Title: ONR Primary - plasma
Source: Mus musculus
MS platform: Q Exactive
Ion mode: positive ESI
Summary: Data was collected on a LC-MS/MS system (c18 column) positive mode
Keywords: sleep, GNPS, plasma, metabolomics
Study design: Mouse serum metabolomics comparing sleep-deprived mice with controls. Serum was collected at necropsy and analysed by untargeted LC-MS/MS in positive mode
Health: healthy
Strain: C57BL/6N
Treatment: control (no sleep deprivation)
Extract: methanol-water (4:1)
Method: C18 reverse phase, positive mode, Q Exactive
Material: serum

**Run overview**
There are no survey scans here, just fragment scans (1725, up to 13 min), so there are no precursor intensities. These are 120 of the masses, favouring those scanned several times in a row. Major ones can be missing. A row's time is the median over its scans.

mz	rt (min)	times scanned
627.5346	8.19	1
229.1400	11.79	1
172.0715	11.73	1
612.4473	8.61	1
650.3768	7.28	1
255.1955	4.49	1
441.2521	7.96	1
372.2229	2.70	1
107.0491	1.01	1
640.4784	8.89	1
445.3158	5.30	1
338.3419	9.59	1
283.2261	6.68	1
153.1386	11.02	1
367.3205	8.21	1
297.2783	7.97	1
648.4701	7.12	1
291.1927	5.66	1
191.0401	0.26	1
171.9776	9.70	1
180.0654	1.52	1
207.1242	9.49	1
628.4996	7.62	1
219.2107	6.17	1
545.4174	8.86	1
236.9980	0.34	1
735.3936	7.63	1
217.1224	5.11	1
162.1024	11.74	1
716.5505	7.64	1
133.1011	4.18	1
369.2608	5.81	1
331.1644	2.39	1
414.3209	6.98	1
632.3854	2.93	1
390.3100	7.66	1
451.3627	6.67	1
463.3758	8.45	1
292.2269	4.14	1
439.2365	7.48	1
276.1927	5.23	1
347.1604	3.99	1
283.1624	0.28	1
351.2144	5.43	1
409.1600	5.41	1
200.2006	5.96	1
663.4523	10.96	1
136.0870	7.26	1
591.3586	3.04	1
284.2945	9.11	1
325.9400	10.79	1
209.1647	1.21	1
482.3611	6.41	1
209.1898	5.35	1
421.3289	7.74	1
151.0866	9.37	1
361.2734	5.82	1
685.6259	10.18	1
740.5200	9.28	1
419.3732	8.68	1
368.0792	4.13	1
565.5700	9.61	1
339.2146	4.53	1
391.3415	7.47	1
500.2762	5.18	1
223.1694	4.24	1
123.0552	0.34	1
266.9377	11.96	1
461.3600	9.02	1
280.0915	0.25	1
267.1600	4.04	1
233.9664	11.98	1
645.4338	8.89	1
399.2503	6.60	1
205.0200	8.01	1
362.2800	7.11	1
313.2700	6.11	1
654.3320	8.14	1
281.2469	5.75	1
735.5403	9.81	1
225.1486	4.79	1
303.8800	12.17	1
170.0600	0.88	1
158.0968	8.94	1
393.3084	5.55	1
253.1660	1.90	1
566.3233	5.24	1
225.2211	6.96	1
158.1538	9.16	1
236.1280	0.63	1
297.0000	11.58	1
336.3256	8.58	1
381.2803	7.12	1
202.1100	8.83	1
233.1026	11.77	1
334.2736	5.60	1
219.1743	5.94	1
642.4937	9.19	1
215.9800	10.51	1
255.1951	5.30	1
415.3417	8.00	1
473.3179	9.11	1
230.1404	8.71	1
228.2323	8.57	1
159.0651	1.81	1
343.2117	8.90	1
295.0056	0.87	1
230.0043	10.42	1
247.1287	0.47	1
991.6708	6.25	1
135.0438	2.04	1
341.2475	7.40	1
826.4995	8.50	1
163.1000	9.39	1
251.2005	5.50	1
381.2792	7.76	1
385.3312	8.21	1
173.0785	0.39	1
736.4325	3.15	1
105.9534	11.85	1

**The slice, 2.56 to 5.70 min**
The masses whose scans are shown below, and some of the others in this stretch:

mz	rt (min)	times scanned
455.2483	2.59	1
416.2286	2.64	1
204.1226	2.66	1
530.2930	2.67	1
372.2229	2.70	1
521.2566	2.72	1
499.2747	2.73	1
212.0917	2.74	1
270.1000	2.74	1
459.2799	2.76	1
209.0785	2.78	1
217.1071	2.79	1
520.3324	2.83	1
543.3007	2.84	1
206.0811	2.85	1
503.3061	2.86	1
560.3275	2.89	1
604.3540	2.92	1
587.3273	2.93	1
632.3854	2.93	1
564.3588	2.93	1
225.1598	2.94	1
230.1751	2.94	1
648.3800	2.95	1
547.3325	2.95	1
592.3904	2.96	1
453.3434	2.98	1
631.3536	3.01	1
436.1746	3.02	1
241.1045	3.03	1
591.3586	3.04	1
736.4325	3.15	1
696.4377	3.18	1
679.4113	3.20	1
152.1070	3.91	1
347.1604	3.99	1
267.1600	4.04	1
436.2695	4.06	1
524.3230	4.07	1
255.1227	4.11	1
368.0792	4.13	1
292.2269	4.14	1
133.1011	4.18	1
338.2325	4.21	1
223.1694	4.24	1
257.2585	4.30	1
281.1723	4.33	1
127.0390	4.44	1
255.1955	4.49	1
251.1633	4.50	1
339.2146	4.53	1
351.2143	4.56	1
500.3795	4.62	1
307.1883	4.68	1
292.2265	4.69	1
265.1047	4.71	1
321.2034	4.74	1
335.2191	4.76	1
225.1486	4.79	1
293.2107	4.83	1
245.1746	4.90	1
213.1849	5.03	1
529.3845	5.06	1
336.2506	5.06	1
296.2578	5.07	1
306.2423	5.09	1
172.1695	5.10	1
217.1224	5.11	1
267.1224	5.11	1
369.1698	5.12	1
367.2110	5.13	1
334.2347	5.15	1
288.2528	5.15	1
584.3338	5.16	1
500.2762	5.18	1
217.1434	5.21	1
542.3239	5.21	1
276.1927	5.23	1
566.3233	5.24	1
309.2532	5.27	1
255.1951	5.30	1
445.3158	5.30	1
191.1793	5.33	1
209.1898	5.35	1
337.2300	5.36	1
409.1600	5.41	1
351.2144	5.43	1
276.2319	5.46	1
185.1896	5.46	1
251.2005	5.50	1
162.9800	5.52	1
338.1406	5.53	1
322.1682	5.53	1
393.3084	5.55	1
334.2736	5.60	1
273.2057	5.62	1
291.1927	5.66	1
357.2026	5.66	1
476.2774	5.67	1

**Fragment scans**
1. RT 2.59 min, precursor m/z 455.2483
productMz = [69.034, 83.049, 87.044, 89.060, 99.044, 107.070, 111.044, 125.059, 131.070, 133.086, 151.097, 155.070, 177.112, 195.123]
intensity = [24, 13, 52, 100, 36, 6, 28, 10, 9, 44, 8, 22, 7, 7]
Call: Ion formula C20H39O11+; adduct and structure open. Confidence 0.94.
Fragment ions: 195.123: C8H19O5+; 177.112: C8H17O4+; 155.070: C8H11O3+; 151.097: C6H15O4+; 133.086: C6H13O3+; 131.070: C6H11O3+; 125.059: C7H9O2+; 111.044: C6H7O2+; 107.070: C4H11O3+; 99.044: C5H7O2+; 89.060: C4H9O2+; 87.044: C4H7O2+; 83.049: C5H7O+; 69.034: C4H5O+

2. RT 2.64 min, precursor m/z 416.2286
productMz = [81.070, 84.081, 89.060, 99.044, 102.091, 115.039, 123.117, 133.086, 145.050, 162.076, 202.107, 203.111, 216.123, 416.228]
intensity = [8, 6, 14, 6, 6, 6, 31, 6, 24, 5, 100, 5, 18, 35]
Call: Likely formula C20H33NO8 ([M+H]+, ion C20H34NO8+). Confidence 0.94.
Fragment ions: 416.228: precursor; 216.123: C10H18NO4+; 202.107: C9H16NO4+; 162.076: C6H12NO4+; 145.050: C6H9O4+; 133.086: C6H13O3+; 123.117: C9H15+; 115.039: C5H7O3+; 102.091: C5H12NO+; 99.044: C5H7O2+; 89.060: C4H9O2+; 84.081: C5H10N+; 81.070: C6H9+
Ranked candidates for C20H33NO8 [M+H]+: 21% COC(=O)CCC(=O)OC1CC(C)(C)N(CCOC(=O)CCC(=O)O)C(C)(C)C1 (in silico); 79% none of these

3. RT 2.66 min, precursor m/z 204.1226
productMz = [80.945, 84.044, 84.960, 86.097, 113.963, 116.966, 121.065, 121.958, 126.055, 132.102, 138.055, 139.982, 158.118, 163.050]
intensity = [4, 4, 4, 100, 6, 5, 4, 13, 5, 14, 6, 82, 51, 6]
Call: Ion formula C9H18NO4+; adduct and structure open. Confidence 0.98. Class: Carboxylic acids and derivatives.
Fragment ions: 158.118: C8H16NO2+; 138.055: C7H8NO2+; 132.102: C6H14NO2+; 126.055: C6H8NO2+; 86.097: C5H12N+; 84.044: C4H6NO+

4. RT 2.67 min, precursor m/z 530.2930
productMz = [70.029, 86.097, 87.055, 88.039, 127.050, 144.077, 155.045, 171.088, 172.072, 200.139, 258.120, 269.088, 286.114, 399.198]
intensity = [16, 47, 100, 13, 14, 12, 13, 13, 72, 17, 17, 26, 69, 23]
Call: Likely formula C22H39N7O8 ([M+H]+, ion C22H40N7O8+). Confidence 1.00. Class: Polypeptides.
Fragment ions: 399.198: C16H27N6O6+; 286.114: C10H16N5O5+; 269.088: C10H13N4O5+; 258.120: C9H16N5O4+; 200.139: C9H18N3O2+; 172.072: C6H10N3O3+; 171.088: C6H11N4O2+; 155.045: C6H7N2O3+; 144.077: C5H10N3O2+; 127.050: C5H7N2O2+; 88.039: C3H6NO2+; 87.055: C3H7N2O+; 86.097: C5H12N+; 70.029: C3H4NO+

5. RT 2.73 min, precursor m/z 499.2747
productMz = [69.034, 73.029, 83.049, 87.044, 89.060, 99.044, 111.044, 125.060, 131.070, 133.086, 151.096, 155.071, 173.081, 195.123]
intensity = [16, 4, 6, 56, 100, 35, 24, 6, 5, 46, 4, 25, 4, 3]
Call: Ion formula C22H43O12+; adduct and structure open. Confidence 0.99.
Fragment ions: 173.081: C8H13O4+; 155.071: C8H11O3+; 151.096: C6H15O4+; 133.086: C6H13O3+; 131.070: C6H11O3+; 125.060: C7H9O2+; 111.044: C6H7O2+; 99.044: C5H7O2+; 89.060: C4H9O2+; 87.044: C4H7O2+; 83.049: C5H7O+; 73.029: C3H5O2+; 69.034: C4H5O+

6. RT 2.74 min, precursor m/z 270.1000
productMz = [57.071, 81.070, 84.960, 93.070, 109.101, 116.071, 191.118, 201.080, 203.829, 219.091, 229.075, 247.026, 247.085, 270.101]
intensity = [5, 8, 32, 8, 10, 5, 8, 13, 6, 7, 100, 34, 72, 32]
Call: Reads as metal adduct ion. Confidence 0.69.

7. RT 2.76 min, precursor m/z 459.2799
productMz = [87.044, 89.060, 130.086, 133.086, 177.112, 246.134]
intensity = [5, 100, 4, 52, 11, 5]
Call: decaethylene glycol, OCCOCCOCCOCCOCCOCCOCCOCCOCCOCCO; C20H42O11, [M+H]+. No standard was run. Confidence 0.91. Class: Organooxygen compounds.
Fragment ions: 177.112: C8H17O4+ (*CCOCCOCCOCCO); 133.086: C6H13O3+ (*CCOCCOCCO); 89.060: C4H9O2+ (*CCOCCO); 87.044: C4H7O2+
Ranked candidates for C20H42O11 [M+H]+: 91% decaethylene glycol, OCCOCCOCCOCCOCCOCCOCCOCCOCCOCCO; 9% none of these

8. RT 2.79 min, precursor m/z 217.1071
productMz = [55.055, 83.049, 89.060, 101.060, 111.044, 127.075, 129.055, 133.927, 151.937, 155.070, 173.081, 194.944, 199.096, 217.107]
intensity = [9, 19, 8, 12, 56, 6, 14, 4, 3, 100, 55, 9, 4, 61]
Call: Ion formula C10H17O5+; adduct and structure open. Confidence 0.99.
Fragment ions: 217.107: precursor; 173.081: C8H13O4+; 155.070: C8H11O3+; 129.055: C6H9O3+; 127.075: C7H11O2+; 111.044: C6H7O2+; 101.060: C5H9O2+; 89.060: C4H9O2+; 83.049: C5H7O+; 55.055: C4H7+

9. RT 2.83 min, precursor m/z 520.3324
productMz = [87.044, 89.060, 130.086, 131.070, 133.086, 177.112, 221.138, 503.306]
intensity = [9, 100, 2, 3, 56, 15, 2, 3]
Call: Neutral formula C22H46O12 ([M+NH4]+); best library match undecaethylene glycol, SMILES OCCOCCOCCOCCOCCOCCOCCOCCOCCOCCOCCO. Regioisomers cannot be ruled out by MS2. Compound class: Organic oxygen compounds / Organooxygen compounds.
Fragment ions: 503.306: C22H47O12+; 221.138: C10H21O5+ (*CCOCCOCCOCCOCCO); 177.112: C8H17O4+ (*CCOCCOCCOCCO); 133.086: C6H13O3+ (*CCOCCOCCO); 131.070: C6H11O3+; 89.060: C4H9O2+ (*CCOCCO); 87.044: C4H7O2+

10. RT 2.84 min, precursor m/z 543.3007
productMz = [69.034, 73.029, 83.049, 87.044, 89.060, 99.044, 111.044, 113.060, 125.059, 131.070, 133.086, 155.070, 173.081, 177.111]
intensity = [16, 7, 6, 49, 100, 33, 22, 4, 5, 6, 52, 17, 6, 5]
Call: Likely formula C24H46O13 ([M+H]+, ion C24H47O13+). Confidence 0.91.
Fragment ions: 177.111: C8H17O4+; 173.081: C8H13O4+; 155.070: C8H11O3+; 133.086: C6H13O3+; 131.070: C6H11O3+; 125.059: C7H9O2+; 113.060: C6H9O2+; 111.044: C6H7O2+; 99.044: C5H7O2+; 89.060: C4H9O2+; 87.044: C4H7O2+; 83.049: C5H7O+; 73.029: C3H5O2+; 69.034: C4H5O+
Ranked candidates for C24H46O13 [M+H]+: 9% OCCOCCOCCOCCOCCOC1COC2C(OCCOCCOCCOCCO)COC12 (in silico); 4% O=C(O)CCCCC(=O)OCCOCCOCCOCCOCCOCCOCCOCCOCCO; 87% none of these

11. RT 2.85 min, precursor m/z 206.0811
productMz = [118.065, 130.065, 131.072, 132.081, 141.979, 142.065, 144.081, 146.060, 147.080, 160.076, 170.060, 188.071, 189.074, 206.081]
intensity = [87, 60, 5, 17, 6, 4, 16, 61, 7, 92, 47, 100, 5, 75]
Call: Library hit: Indolelactic acid; C11H11NO3; [M+H]+; O=C(O)C(O)Cc1c[nH]c2ccccc12. Class: Indoles and derivatives.
Fragment ions: 206.081: precursor; 188.071: C11H10NO2+; 170.060: C11H8NO+; 160.076: C10H10NO+; 146.060: C9H8NO+; 144.081: C10H10N+; 142.065: C10H8N+; 132.081: C9H10N+ (*Cc1c[nH]c2ccccc12); 130.065: C9H8N+ indolylmethyl (quinolinium); 118.065: C8H8N+ (*c1c[nH]c2ccccc12)

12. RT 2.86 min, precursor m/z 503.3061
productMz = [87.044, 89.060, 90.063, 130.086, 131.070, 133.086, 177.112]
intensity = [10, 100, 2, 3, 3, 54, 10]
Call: Comes out with scan 9, and together they fit one molecule, C22H46O12, as [M+NH4]+ there and [M+H]+ here. Neutral formula C22H46O12 ([M+H]+); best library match undecaethylene glycol, SMILES O(CCOCCOCCO)CCOCCOCCOCCOCCOCCOCCOCCO. Isomers are not excluded. (Organic oxygen compounds / Organooxygen compounds).
Fragment ions: 177.112: C8H17O4+ (*CCOCCOCCOCCO); 133.086: C6H13O3+ (*CCOCCOCCO); 131.070: C6H11O3+; 89.060: C4H9O2+ (*CCOCCO); 87.044: C4H7O2+

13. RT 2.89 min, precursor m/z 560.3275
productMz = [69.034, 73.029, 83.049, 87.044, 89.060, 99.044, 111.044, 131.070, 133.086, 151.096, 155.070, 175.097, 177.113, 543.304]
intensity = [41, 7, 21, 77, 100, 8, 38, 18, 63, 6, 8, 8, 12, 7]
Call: Comes out with scan 10, and the two masses fit one molecule, C24H46O13, as [M+H]+ there and [M+NH4]+ here. So this ion is probably C24H50NO13+.
Fragment ions: 177.113: C8H17O4+; 175.097: C8H15O4+; 155.070: C8H11O3+; 151.096: C6H15O4+; 133.086: C6H13O3+; 131.070: C6H11O3+; 111.044: C6H7O2+; 99.044: C5H7O2+; 89.060: C4H9O2+; 87.044: C4H7O2+; 83.049: C5H7O+; 73.029: C3H5O2+; 69.034: C4H5O+

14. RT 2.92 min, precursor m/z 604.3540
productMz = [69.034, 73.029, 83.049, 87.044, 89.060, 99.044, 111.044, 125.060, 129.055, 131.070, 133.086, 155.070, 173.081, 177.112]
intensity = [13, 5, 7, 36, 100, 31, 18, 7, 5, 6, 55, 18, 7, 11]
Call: Likely formula C26H50O14 ([M+NH4]+, ion C26H54NO14+). Confidence 0.97.
Fragment ions: 177.112: C8H17O4+; 173.081: C8H13O4+; 155.070: C8H11O3+; 133.086: C6H13O3+; 131.070: C6H11O3+; 129.055: C6H9O3+; 125.060: C7H9O2+; 111.044: C6H7O2+; 99.044: C5H7O2+; 89.060: C4H9O2+; 87.044: C4H7O2+; 83.049: C5H7O+; 73.029: C3H5O2+; 69.034: C4H5O+

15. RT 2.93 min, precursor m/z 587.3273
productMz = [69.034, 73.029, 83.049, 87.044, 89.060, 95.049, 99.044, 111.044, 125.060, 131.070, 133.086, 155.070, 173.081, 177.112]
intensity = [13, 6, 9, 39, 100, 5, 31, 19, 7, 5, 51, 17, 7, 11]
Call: Appears at about the same time as scan 14, and the two masses fit one molecule, C26H50O14, as [M+NH4]+ there and [M+H]+ here. The ion is then C26H51O14+.
Fragment ions: 177.112: C8H17O4+; 173.081: C8H13O4+; 155.070: C8H11O3+; 133.086: C6H13O3+; 131.070: C6H11O3+; 125.060: C7H9O2+; 111.044: C6H7O2+; 99.044: C5H7O2+; 95.049: C6H7O+; 89.060: C4H9O2+; 87.044: C4H7O2+; 83.049: C5H7O+; 73.029: C3H5O2+; 69.034: C4H5O+

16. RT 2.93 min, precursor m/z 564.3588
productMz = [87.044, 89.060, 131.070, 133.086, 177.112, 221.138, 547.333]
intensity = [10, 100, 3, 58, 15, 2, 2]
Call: [M+NH4]+ of dodecaethylene glycol (C24H50O13); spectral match. C(O)COCCOCCOCCOCCOCCOCCOCCOCCOCCOCCOCCO. Compound class: Organooxygen compounds.
Fragment ions: 547.333: C24H51O13+; 221.138: C10H21O5+ (*CCOCCOCCOCCOCCO); 177.112: C8H17O4+ (*CCOCCOCCOCCO); 133.086: C6H13O3+ (*CCOCCOCCO); 131.070: C6H11O3+; 89.060: C4H9O2+ (*CCOCCO); 87.044: C4H7O2+

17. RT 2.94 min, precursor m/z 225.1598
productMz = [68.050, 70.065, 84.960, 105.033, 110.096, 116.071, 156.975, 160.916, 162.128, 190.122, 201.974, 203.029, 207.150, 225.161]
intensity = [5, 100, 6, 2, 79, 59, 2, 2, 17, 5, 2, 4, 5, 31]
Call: Ion formula C12H21N2O2+; adduct and structure open. Confidence 0.99. Class: Carboxylic acids and derivatives.
Fragment ions: 225.161: precursor; 207.150: C12H19N2O+; 190.122: C12H16NO+; 162.128: C11H16N+; 116.071: C5H10NO2+; 110.096: C7H12N+; 70.065: C4H8N+; 68.050: C4H6N+

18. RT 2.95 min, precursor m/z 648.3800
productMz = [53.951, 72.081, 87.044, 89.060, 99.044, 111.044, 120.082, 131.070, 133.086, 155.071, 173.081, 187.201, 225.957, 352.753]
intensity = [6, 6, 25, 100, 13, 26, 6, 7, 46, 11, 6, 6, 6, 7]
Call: Likely formula C28H54O15 ([M+NH4]+, ion C28H58NO15+). Confidence 0.91.
Fragment ions: 173.081: C8H13O4+; 155.071: C8H11O3+; 133.086: C6H13O3+; 131.070: C6H11O3+; 111.044: C6H7O2+; 99.044: C5H7O2+; 89.060: C4H9O2+; 87.044: C4H7O2+
Ranked candidates for C28H54O15 [M+NH4]+: 14% OCCOCCOCCOCCOCCOCCOC1COC2C(OCCOCCOCCOCCOCCO)COC12 (in silico); 86% none of these

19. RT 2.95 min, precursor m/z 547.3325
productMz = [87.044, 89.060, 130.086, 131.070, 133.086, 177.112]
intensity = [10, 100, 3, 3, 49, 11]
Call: Appears at about the same time as scan 16, and together they fit one molecule, C24H50O13, as [M+NH4]+ there and [M+H]+ here. [M+H]+ of C24H50O13, probably dodecaethylene glycol, OCCOCCOCCOCCOCCOCCOCCOCCOCCOCCOCCOCCO. Confidence 0.84. Class: Organooxygen compounds.
Fragment ions: 177.112: C8H17O4+ (*CCOCCOCCOCCO); 133.086: C6H13O3+ (*CCOCCOCCO); 89.060: C4H9O2+ (*CCOCCO); 87.044: C4H7O2+
Ranked candidates for C24H50O13 [M+H]+: 84% dodecaethylene glycol, OCCOCCOCCOCCOCCOCCOCCOCCOCCOCCOCCOCCO; 16% none of these

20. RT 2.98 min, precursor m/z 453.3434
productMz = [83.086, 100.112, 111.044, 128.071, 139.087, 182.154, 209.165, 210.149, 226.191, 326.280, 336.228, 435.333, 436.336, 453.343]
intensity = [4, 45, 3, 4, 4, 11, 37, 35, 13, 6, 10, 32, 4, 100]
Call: Ion formula C24H45N4O4+; adduct and structure open. Confidence 1.00. Class: Lactams.
Fragment ions: 453.343: precursor; 435.333: C24H43N4O3+; 336.228: C18H30N3O3+; 326.280: C18H36N3O2+; 226.191: C12H24N3O+; 210.149: C12H20NO2+; 209.165: C12H21N2O+; 182.154: C11H20NO+; 139.087: C7H11N2O+; 128.071: C6H10NO2+; 111.044: C6H7O2+; 100.112: C6H14N+; 83.086: C6H11+

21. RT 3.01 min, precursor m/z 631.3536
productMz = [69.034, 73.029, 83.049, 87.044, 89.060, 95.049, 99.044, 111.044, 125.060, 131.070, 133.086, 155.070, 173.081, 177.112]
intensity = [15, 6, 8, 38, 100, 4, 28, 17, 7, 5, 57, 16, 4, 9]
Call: Appears at about the same time as scan 18, and together they fit one molecule, C28H54O15, as [M+NH4]+ there and [M+H]+ here. So this ion is probably C28H55O15+.
Fragment ions: 177.112: C8H17O4+; 173.081: C8H13O4+; 155.070: C8H11O3+; 133.086: C6H13O3+; 131.070: C6H11O3+; 125.060: C7H9O2+; 111.044: C6H7O2+; 99.044: C5H7O2+; 95.049: C6H7O+; 89.060: C4H9O2+; 87.044: C4H7O2+; 83.049: C5H7O+; 73.029: C3H5O2+; 69.034: C4H5O+

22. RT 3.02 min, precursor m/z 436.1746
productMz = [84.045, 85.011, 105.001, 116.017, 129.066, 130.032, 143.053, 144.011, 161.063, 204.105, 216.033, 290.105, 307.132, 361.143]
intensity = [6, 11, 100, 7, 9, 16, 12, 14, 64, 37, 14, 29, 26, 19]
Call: Likely formula C17H29N3O8S ([M+H]+, ion C17H30N3O8S+). Confidence 0.98. Class: Carboxylic acids and derivatives.
Fragment ions: 361.143: C15H25N2O6S+; 307.132: C12H23N2O5S+; 290.105: C12H20NO5S+; 216.033: C8H10NO4S+; 204.105: C9H18NO2S+; 161.063: C7H13O2S+; 144.011: C5H6NO2S+; 143.053: C7H11OS+; 130.032: C5H8NOS+; 129.066: C5H9N2O2+; 116.017: C4H6NOS+; 105.001: C3H5O2S+; 85.011: C4H5S+; 84.045: C4H6NO+
Ranked candidates for C17H29N3O8S [M+H]+: 22% CCCCOC(=O)CCSCC(NC(=O)CCC(N)C(=O)O)C(=O)NCC(=O)O (in silico); 78% none of these

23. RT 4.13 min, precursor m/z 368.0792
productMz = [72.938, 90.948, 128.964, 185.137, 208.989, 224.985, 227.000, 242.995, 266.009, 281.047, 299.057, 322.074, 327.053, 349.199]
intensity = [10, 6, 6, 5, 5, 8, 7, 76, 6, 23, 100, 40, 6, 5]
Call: Neutral losses: CH2O2 to 322.074. Ranked ion formulas (unconfirmed): C19H15ClN3O3+ 0.32. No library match.

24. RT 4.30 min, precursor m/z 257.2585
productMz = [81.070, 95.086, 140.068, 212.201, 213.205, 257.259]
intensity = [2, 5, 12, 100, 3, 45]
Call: [M+H]+ of C15H32N2O, probably N-[3-(dimethylamino)propyl]decanamide, CCCCCCCCCC(=O)NCCCN(C)C. Confidence 0.77. Class: Fatty Acyls.
Fragment ions: 257.259: precursor; 212.201: C13H26NO+; 95.086: C7H11+
Ranked candidates for C15H32N2O [M+H]+: 77% N-[3-(dimethylamino)propyl]decanamide, CCCCCCCCCC(=O)NCCCN(C)C; 23% none of these

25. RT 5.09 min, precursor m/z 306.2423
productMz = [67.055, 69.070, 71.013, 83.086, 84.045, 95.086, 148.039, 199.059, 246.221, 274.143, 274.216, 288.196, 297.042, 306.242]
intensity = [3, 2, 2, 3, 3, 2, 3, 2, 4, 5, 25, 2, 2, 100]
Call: Ion formula probably C19H32NO2+. Confidence 0.66.
Fragment ions: 306.242: precursor; 274.216: C18H28NO+; 246.221: C17H28N+; 95.086: C7H11+; 84.045: C4H6NO+; 83.086: C6H11+; 71.013: C3H3O2+; 69.070: C5H9+; 67.055: C5H7+

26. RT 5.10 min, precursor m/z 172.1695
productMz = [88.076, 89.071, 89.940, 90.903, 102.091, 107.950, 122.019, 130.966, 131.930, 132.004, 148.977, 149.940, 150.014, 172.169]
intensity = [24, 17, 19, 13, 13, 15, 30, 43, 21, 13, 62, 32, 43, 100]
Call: Likely formula C10H21NO ([M+H]+, ion C10H22NO+). Much of the strong signal is not assigned to this ion.

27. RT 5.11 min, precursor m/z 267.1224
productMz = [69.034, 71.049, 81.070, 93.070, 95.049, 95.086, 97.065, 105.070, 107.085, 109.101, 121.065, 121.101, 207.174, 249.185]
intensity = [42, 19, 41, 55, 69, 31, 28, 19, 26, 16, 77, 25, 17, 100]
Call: Ion formula probably C14H19O5+. Confidence 0.69.
Fragment ions: 121.101: C9H13+; 121.065: C8H9O+; 109.101: C8H13+; 107.085: C8H11+; 105.070: C8H9+; 97.065: C6H9O+; 95.086: C7H11+; 95.049: C6H7O+; 93.070: C7H9+; 81.070: C6H9+; 71.049: C4H7O+; 69.034: C4H5O+

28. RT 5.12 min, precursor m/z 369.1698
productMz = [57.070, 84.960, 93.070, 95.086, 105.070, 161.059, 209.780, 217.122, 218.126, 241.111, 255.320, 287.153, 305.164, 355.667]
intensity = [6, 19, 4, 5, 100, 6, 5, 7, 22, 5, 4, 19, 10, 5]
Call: Fragments with one fitting formula: 105.070 C8H9+, 95.086 C7H11+, 57.070 C4H9+. Formula: undetermined. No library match.

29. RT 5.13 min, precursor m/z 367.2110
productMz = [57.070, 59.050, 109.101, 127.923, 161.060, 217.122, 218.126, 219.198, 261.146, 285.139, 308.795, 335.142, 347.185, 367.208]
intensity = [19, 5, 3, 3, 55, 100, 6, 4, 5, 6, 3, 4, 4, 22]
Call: Ion formula probably C20H31O6+. Another ion of the same compound would help confirm this. Confidence 0.55.
Fragment ions: 367.208: precursor; 217.122: C14H17O2+; 161.060: C10H9O2+; 59.050: C3H7O+; 57.070: C4H9+

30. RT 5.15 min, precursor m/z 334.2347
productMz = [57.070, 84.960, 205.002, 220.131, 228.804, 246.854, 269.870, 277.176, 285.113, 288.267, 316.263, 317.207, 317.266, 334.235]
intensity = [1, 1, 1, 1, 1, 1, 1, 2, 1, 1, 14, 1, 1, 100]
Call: Ion formula C18H33NNaO3+; adduct and structure open. Another ion of the same compound would help confirm this.

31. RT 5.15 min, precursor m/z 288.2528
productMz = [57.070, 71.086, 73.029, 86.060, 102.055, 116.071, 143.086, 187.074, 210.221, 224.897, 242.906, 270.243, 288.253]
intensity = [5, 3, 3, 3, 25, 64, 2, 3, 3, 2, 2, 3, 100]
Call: [M+H]+ of C16H33NO3; probably 2-(dodecylamino)-3-hydroxybutanoic acid, CCCCCCCCCCCCNC(C(=O)O)C(C)O or a near isomer. Confidence 0.78.
Fragment ions: 288.253: precursor; 270.243: C16H32NO2+; 210.221: C14H28N+; 116.071: C5H10NO2+; 102.055: C4H8NO2+; 86.060: C4H8NO+; 73.029: C3H5O2+; 71.086: C5H11+; 57.070: C4H9+
Ranked candidates for C16H33NO3 [M+H]+: 34% 2-(dodecylamino)-3-hydroxybutanoic acid, CCCCCCCCCCCCNC(C(=O)O)C(C)O; 6% 3-[2-hydroxydodecyl(methyl)amino]propanoic acid, CCCCCCCCCCC(O)CN(C)CCC(=O)O; 60% none of these

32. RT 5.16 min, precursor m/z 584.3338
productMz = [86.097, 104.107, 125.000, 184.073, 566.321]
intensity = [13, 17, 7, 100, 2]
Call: Tentatively the lipid LPC 22:6;O (C30H50NO8P, [M+H]+). Confidence 0.57.
Fragment ions: 184.073: C5H15NO4P+; 125.000: C2H6O4P+; 104.107: C5H14NO+; 86.097: C5H12N+

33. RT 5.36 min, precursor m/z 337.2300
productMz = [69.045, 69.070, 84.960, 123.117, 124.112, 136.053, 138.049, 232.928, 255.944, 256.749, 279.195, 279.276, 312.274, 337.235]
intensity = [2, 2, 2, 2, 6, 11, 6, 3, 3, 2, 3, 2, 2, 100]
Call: Fragments with one fitting formula: 124.112 C8H14N+, 123.117 C9H15+, 69.070 C5H9+, 69.045 C3H5N2+. Formula: undetermined. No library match.

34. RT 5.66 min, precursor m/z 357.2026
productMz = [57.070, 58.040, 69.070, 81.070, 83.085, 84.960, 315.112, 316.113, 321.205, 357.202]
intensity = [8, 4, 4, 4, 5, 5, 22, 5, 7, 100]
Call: Fragments with one fitting formula: 83.085 C6H11+, 81.070 C6H9+, 69.070 C5H9+, 57.070 C4H9+. Formula: undetermined. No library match.

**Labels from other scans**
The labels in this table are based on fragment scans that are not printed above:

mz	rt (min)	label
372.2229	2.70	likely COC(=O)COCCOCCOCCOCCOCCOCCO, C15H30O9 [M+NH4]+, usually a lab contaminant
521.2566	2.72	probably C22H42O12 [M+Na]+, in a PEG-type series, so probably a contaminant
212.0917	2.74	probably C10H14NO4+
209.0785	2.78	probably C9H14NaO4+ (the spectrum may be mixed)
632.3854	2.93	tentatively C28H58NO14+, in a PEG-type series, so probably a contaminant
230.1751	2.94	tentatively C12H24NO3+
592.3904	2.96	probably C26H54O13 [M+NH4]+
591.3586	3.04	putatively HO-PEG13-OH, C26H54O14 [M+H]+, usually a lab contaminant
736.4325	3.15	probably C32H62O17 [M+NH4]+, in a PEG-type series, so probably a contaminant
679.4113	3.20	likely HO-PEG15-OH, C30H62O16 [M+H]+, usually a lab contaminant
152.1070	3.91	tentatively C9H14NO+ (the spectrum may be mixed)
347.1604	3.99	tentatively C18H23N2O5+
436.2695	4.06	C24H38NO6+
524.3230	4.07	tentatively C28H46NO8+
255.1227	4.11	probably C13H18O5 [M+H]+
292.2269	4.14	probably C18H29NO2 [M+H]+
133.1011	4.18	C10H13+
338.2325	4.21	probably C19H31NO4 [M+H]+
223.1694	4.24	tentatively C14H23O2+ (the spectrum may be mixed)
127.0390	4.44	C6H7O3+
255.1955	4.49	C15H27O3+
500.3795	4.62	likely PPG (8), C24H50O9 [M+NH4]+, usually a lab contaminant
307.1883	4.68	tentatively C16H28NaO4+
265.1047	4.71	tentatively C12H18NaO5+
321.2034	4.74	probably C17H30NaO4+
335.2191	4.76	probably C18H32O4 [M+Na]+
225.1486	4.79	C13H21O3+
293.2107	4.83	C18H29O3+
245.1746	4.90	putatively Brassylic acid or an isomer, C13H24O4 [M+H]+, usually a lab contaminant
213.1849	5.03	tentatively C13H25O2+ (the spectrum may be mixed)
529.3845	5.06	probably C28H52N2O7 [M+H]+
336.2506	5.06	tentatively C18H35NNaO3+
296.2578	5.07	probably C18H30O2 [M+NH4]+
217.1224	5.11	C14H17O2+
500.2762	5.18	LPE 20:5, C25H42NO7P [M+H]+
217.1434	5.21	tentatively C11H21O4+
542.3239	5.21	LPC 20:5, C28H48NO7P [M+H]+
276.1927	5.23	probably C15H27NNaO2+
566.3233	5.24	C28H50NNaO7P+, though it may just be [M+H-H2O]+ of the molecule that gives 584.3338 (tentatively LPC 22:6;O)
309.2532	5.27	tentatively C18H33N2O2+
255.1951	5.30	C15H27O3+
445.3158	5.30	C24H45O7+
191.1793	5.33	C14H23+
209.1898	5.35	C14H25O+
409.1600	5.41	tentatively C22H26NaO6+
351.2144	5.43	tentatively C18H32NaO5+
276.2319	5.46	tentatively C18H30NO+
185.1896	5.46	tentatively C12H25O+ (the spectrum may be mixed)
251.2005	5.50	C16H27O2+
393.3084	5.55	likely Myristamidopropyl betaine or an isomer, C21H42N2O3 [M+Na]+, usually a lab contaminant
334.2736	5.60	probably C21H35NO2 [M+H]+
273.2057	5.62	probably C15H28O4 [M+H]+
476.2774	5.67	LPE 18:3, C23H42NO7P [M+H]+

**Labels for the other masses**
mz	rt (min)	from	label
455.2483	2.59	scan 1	C20H39O11+, in a PEG-type series, so probably a contaminant
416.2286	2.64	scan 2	probably C20H33NO8 [M+H]+
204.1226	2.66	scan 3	C9H18NO4+
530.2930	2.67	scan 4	probably C22H39N7O8 [M+H]+
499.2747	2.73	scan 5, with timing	probably [M+H]+ of the molecule that gives 521.2566 (C22H42O12), in a PEG-type series, so probably a contaminant
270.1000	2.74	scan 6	probably a metal adduct ion
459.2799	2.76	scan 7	decaethylene glycol, C20H42O11 [M+H]+, usually a lab contaminant
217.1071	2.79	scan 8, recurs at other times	C10H17O5+ (perhaps background, or a peak's tail)
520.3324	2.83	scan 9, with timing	probably [M+NH4]+ of the molecule that gives 503.3061 (putatively undecaethylene glycol), usually a lab contaminant
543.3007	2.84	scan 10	probably C24H46O13 [M+H]+, in a PEG-type series, so probably a contaminant
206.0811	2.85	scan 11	putatively Indolelactic acid, C11H11NO3 [M+H]+
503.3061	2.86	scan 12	putatively undecaethylene glycol, C22H46O12 [M+H]+, usually a lab contaminant
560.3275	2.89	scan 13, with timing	probably [M+NH4]+ of the molecule that gives 543.3007 (C24H46O13), in a PEG-type series, so probably a contaminant
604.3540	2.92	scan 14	probably C26H50O14 [M+NH4]+, in a PEG-type series, so probably a contaminant
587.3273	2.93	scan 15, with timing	probably [M+H]+ of the molecule that gives 604.3540 (C26H50O14), in a PEG-type series, so probably a contaminant
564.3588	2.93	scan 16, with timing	probably [M+NH4]+ of the molecule that gives 547.3325 (likely dodecaethylene glycol), usually a lab contaminant
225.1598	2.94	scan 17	C12H21N2O2+
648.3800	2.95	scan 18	probably C28H54O15 [M+NH4]+, in a PEG-type series, so probably a contaminant
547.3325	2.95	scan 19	likely dodecaethylene glycol, C24H50O13 [M+H]+, usually a lab contaminant
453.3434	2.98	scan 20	C24H45N4O4+
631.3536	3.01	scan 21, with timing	probably [M+H]+ of the molecule that gives 648.3800 (C28H54O15), in a PEG-type series, so probably a contaminant
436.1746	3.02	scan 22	probably C17H29N3O8S [M+H]+
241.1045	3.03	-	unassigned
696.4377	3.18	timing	probably [M+NH4]+ of the molecule that gives 679.4113 (likely HO-PEG15-OH), usually a lab contaminant
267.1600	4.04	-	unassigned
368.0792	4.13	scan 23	unassigned
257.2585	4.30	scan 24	likely N-[3-(dimethylamino)propyl]decanamide, C15H32N2O [M+H]+, usually a lab contaminant
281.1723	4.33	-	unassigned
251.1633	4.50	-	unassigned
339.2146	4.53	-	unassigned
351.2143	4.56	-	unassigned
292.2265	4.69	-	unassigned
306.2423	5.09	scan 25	tentatively C19H32NO2+
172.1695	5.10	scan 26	probably C10H21NO [M+H]+ (the spectrum may be mixed)
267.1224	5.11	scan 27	tentatively C14H19O5+
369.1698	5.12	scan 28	unassigned
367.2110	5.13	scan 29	tentatively C20H31O6+
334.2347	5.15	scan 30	probably C18H33NNaO3+
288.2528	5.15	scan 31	likely 2-(dodecylamino)-3-hydroxybutanoic acid or an isomer, C16H33NO3 [M+H]+
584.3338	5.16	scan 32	tentatively LPC 22:6;O, C30H50NO8P [M+H]+
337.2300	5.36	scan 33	unassigned
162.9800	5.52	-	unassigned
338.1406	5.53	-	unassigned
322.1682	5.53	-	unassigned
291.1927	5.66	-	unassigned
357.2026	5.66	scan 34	unassigned

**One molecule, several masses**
- At 2.72 min, 2 masses probably come from one molecule, C22H42O12, in a PEG-type series, so probably a contaminant: 521.2566 [M+Na]+ and 499.2747 [M+H]+.
- At 2.84 min, 2 masses probably come from one molecule, C24H46O13, in a PEG-type series, so probably a contaminant: 543.3007 [M+H]+ and 560.3275 [M+NH4]+.
- At 2.86 min, 2 masses probably come from one molecule, putatively undecaethylene glycol (C22H46O12), usually a lab contaminant: 503.3061 [M+H]+ and 520.3324 [M+NH4]+.
- At 2.92 min, 2 masses probably come from one molecule, C26H50O14, in a PEG-type series, so probably a contaminant: 604.3540 [M+NH4]+ and 587.3273 [M+H]+.
- At 2.95 min, 2 masses probably come from one molecule, C28H54O15, in a PEG-type series, so probably a contaminant: 648.3800 [M+NH4]+ and 631.3536 [M+H]+.
- At 2.95 min, 2 masses probably come from one molecule, likely dodecaethylene glycol (C24H50O13), usually a lab contaminant: 547.3325 [M+H]+ and 564.3588 [M+NH4]+.
- At 3.20 min, 2 masses probably come from one molecule, likely HO-PEG15-OH (C30H62O16), usually a lab contaminant: 679.4113 [M+H]+ and 696.4377 [M+NH4]+.